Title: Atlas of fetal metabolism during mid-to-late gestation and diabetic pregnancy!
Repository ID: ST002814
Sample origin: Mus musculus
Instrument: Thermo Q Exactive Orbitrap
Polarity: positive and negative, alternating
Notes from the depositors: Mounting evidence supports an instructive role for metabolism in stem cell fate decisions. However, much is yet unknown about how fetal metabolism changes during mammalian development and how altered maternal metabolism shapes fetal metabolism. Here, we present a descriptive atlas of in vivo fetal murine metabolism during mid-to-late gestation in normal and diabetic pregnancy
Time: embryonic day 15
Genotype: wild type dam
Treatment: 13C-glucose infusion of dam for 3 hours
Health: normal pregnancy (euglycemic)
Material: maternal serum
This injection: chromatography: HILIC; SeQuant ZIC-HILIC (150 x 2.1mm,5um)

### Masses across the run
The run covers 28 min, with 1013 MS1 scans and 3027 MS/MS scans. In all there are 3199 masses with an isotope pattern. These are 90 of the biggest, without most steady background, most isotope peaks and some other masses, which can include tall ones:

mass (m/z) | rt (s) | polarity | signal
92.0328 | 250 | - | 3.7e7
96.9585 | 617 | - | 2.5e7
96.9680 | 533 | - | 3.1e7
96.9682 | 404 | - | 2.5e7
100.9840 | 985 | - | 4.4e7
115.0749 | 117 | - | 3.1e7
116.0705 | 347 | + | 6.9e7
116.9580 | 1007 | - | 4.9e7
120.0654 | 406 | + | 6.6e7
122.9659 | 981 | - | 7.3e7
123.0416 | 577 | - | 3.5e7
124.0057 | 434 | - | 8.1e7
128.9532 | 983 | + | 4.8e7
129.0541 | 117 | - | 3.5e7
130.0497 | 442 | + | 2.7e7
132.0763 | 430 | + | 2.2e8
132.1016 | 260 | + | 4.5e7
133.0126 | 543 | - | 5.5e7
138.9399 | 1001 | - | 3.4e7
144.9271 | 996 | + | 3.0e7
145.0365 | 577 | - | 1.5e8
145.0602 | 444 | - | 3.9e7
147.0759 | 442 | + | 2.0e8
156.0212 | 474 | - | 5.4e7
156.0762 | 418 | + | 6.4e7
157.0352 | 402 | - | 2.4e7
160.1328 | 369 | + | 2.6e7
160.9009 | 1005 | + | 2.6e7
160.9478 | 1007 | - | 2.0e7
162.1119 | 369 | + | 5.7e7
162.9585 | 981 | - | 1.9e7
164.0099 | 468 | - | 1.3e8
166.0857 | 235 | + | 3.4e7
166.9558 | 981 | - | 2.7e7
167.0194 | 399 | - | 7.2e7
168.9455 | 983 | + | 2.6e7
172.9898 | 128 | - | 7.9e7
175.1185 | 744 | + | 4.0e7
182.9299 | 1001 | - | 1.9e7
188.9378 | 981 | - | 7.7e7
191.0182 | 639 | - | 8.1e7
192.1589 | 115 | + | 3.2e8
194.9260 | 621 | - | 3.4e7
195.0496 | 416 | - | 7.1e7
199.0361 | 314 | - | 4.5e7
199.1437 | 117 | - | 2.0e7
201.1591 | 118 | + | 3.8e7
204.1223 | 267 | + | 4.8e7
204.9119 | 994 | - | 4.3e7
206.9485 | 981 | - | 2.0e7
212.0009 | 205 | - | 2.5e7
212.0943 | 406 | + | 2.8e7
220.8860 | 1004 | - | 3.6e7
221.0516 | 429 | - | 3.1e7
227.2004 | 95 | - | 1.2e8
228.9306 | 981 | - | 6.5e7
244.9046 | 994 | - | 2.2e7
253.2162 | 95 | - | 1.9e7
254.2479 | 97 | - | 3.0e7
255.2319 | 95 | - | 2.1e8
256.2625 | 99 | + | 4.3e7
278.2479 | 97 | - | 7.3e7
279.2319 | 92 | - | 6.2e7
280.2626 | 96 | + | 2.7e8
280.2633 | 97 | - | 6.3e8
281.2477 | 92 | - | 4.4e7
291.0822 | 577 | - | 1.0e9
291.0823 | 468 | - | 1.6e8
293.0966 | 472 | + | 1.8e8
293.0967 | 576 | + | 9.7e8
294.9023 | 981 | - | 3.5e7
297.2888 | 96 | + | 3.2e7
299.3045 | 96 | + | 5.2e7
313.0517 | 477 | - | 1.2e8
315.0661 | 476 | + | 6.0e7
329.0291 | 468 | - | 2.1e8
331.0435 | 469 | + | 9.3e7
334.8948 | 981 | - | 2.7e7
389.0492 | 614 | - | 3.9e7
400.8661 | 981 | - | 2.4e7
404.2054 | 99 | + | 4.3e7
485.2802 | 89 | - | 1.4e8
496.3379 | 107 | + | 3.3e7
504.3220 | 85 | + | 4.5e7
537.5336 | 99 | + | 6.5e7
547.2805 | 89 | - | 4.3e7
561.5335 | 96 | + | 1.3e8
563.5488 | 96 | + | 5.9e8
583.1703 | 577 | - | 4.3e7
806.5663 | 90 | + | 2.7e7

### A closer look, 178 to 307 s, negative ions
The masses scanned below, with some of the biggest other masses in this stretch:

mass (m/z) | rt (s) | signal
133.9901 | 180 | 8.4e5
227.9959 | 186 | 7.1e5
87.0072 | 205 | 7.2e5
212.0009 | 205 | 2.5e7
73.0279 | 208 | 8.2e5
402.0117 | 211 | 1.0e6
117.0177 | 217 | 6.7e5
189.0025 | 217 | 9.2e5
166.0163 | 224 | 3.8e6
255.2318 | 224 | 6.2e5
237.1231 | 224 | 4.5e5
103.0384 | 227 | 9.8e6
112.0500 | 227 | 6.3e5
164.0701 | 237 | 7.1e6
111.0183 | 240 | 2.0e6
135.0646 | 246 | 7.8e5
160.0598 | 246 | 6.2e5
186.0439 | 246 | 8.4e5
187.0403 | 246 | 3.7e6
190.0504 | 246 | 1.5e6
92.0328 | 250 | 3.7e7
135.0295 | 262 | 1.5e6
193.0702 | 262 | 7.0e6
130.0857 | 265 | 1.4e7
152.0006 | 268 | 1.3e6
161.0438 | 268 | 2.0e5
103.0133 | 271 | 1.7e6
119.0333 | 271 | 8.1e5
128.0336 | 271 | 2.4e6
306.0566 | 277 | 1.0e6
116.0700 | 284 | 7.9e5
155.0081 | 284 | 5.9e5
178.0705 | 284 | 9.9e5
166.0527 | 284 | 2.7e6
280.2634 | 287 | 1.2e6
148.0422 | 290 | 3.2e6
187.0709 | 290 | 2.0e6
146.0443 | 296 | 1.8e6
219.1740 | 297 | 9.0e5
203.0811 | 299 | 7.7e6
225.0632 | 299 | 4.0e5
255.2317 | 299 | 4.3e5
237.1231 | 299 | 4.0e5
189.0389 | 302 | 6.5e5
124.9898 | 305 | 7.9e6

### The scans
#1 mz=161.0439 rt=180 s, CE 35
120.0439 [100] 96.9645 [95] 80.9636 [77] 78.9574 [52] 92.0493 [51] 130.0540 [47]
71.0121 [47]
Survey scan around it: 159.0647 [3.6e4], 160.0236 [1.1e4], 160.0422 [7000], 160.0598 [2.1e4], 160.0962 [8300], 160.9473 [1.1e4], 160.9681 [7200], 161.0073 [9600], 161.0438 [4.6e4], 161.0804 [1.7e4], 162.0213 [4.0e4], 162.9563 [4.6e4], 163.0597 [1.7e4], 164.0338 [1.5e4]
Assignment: Tentative composition C6H9O5-. Another ion of the same compound would help confirm this. Much of the strong signal is not assigned to this ion.

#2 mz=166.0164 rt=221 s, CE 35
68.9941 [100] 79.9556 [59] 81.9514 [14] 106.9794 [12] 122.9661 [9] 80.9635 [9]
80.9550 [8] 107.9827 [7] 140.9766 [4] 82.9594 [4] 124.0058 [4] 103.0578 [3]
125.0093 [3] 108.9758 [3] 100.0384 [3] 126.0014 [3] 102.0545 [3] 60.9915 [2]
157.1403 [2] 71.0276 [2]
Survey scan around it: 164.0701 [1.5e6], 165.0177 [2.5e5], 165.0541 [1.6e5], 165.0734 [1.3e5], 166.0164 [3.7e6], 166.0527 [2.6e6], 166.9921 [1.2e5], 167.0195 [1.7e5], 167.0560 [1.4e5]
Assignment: Reads as inorganic or metal-containing ion. Confidence 0.80.

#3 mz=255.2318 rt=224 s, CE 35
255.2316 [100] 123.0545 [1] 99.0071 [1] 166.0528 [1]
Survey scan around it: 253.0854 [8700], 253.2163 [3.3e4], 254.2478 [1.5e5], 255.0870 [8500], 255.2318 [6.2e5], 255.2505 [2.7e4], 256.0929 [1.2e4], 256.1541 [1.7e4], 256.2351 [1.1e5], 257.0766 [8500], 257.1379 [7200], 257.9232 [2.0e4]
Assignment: Tentative composition C16H31O2-.

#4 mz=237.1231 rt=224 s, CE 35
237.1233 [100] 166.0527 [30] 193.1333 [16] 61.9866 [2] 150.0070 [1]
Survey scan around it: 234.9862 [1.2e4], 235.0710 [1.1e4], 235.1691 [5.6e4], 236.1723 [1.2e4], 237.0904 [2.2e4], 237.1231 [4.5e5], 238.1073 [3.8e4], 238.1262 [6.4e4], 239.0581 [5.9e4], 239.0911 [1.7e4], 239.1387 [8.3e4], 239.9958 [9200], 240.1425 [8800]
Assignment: Tentative composition C12H17N2O3-. A better scan would help confirm this.

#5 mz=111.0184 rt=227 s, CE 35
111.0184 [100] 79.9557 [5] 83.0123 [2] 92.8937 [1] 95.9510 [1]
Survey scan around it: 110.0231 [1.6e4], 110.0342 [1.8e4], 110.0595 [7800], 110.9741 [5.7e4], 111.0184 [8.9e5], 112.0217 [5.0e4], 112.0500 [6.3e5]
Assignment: Reads as inorganic or metal-containing ion. Confidence 0.80.

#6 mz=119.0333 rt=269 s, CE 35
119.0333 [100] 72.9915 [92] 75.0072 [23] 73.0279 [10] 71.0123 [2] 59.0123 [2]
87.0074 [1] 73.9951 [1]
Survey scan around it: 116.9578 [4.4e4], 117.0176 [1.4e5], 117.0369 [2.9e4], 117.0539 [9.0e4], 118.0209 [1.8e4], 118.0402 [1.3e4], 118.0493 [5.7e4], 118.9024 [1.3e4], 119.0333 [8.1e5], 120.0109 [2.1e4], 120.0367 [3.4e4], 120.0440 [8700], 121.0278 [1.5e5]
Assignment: Neutral losses: CH2O2 to 73.0279, C2H6O to 72.9915.

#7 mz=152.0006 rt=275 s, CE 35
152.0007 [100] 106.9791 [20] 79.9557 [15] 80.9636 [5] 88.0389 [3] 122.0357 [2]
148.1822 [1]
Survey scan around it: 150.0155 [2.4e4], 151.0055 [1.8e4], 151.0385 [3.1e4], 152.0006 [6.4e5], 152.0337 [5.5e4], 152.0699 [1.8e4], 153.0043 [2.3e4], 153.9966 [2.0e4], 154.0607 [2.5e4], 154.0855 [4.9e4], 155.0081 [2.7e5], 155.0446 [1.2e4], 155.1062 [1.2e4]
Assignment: Neutral losses: CH3NO to 106.9791.

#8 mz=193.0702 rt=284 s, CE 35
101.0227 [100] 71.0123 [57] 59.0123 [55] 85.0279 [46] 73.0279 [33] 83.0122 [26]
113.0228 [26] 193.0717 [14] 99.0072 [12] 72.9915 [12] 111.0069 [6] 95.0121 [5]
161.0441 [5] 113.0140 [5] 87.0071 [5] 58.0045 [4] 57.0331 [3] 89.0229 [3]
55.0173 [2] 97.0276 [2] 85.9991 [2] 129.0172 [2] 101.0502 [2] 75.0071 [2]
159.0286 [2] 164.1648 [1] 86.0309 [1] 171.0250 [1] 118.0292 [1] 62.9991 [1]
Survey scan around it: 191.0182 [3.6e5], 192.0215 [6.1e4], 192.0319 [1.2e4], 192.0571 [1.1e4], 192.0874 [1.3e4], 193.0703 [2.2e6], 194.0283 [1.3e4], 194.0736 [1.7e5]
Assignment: Tentative composition C7H13O6-. The call may need more than this one scan. Much of the strong signal is not assigned to this ion.

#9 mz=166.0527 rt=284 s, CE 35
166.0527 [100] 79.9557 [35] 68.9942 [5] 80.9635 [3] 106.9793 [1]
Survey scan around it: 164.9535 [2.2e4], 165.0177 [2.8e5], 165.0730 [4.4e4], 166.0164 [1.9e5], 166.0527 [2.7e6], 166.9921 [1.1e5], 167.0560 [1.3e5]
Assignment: Reads as inorganic or metal-containing ion. A better scan would help confirm this. Confidence 0.78.

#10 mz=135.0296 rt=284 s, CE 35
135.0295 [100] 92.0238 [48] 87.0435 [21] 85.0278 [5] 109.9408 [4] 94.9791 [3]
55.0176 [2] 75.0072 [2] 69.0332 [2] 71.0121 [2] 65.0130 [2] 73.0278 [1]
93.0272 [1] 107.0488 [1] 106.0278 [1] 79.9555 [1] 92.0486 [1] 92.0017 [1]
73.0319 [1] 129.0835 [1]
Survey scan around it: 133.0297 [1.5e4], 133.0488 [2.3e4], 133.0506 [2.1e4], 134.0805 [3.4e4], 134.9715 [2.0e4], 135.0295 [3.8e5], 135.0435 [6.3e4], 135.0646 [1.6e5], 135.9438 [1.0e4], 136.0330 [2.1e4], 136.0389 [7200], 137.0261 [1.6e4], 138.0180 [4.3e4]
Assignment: Tentative composition C4H7O5-. Another ion of the same compound would help confirm this.

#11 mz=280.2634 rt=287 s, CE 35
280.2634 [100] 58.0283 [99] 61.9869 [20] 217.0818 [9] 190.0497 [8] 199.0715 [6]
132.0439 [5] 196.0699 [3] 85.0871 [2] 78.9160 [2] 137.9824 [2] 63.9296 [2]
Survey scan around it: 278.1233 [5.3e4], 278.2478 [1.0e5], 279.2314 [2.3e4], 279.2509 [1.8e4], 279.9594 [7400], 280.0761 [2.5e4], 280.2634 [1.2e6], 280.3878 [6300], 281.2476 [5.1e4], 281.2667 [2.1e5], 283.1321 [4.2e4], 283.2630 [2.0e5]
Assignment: Tentative composition C18H34NO-.

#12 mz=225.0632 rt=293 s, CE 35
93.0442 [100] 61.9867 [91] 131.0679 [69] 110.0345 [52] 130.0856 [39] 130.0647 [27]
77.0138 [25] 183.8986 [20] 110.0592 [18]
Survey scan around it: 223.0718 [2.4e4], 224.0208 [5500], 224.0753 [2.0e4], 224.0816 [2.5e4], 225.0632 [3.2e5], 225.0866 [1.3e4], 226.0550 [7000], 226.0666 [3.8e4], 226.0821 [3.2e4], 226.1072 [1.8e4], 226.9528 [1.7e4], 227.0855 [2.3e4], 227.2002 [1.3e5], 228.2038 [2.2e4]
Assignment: Ion formula C11H10N2NaO2-; adduct and structure open. Another ion of the same compound would help confirm this.

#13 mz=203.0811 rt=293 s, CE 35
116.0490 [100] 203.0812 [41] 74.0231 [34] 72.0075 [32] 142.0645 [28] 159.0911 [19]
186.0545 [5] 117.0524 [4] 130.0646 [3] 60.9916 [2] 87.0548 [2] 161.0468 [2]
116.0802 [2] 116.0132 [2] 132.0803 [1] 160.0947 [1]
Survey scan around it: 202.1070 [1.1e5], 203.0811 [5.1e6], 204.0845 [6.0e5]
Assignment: Tentative composition C11H11N2O2-. The call may need more than this one scan. Much of the strong signal is not assigned to this ion.

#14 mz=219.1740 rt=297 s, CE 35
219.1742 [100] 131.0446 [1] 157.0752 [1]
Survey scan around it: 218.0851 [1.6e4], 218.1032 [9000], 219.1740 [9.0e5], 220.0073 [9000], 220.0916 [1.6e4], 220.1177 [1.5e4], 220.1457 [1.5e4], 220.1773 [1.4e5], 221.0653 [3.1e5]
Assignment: Tentative composition C15H23O-. A better scan would help confirm this.

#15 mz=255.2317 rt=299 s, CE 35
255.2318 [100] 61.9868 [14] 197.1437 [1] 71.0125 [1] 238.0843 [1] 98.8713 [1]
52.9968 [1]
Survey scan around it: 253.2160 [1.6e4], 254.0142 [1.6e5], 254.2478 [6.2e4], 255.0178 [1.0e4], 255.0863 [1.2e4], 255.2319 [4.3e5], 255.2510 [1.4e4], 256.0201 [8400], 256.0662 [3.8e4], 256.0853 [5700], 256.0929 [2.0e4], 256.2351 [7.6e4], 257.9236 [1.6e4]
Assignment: Tentative composition C16H31O2-.

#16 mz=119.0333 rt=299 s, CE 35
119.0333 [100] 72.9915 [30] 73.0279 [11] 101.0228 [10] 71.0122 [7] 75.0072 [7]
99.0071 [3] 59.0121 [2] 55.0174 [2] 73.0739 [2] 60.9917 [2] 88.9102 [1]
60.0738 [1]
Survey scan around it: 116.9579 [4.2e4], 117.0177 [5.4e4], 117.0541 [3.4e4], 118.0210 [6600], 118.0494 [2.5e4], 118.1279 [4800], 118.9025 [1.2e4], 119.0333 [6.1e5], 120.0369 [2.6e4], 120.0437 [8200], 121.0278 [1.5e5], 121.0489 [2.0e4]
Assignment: Neutral losses: H2O to 101.0228, CH2O2 to 73.0279, C2H6O to 72.9915.

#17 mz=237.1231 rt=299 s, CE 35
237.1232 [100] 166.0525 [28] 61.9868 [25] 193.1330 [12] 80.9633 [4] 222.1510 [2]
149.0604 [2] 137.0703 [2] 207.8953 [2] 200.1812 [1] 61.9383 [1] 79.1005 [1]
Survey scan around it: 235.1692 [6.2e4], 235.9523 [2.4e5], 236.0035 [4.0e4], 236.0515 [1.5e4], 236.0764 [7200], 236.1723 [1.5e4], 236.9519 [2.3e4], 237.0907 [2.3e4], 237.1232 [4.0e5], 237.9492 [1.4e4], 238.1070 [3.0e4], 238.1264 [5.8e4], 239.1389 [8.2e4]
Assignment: Tentative composition C12H17N2O3-. A better scan would help confirm this.

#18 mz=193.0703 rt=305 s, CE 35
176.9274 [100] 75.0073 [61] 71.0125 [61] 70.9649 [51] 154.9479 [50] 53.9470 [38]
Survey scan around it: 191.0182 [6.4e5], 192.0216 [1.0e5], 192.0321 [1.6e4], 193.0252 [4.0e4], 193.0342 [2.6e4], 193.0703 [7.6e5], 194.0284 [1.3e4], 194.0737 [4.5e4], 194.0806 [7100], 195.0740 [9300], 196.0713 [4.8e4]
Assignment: Ion formula C7H13O6-; adduct and structure open. A better scan would help confirm this. Much of the strong signal is not assigned to this ion.

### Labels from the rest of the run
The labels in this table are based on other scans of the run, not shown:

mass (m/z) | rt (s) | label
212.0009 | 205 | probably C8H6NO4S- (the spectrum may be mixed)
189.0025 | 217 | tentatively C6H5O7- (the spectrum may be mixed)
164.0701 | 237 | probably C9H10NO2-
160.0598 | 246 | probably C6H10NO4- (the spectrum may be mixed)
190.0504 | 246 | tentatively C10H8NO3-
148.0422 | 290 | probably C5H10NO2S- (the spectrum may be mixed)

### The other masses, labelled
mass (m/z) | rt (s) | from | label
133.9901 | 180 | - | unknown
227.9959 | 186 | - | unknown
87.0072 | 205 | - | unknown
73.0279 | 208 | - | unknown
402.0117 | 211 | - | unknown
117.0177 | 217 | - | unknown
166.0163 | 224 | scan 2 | probably an inorganic or metal-containing ion
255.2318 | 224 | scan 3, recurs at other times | tentatively C16H31O2- (perhaps background, or a peak's tail)
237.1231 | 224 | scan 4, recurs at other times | tentatively C12H17N2O3- (perhaps background, or a peak's tail)
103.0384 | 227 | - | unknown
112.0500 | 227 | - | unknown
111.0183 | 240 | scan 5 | probably an inorganic or metal-containing ion
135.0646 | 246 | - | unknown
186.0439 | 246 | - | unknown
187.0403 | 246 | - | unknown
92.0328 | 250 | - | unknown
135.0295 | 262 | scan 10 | tentatively C4H7O5-
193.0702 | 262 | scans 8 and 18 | tentatively C7H13O6- (the spectrum may be mixed)
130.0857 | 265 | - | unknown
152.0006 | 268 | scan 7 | unknown
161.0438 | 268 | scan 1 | tentatively C6H9O5- (the spectrum may be mixed)
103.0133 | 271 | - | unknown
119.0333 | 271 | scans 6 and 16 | unknown
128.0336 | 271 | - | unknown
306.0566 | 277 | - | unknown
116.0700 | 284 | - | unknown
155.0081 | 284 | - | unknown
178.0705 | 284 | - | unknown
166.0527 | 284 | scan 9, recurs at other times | probably an inorganic or metal-containing ion (perhaps background, or a peak's tail)
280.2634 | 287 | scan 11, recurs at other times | tentatively C18H34NO- (perhaps background, or a peak's tail)
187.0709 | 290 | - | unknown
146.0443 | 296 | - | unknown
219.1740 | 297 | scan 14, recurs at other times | tentatively C15H23O- (perhaps background, or a peak's tail)
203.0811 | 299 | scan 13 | tentatively C11H11N2O2- (the spectrum may be mixed)
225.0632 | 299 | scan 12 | probably C11H10N2NaO2-
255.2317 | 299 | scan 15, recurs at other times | tentatively C16H31O2- (perhaps background, or a peak's tail)
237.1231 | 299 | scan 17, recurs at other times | tentatively C12H17N2O3- (perhaps background, or a peak's tail)
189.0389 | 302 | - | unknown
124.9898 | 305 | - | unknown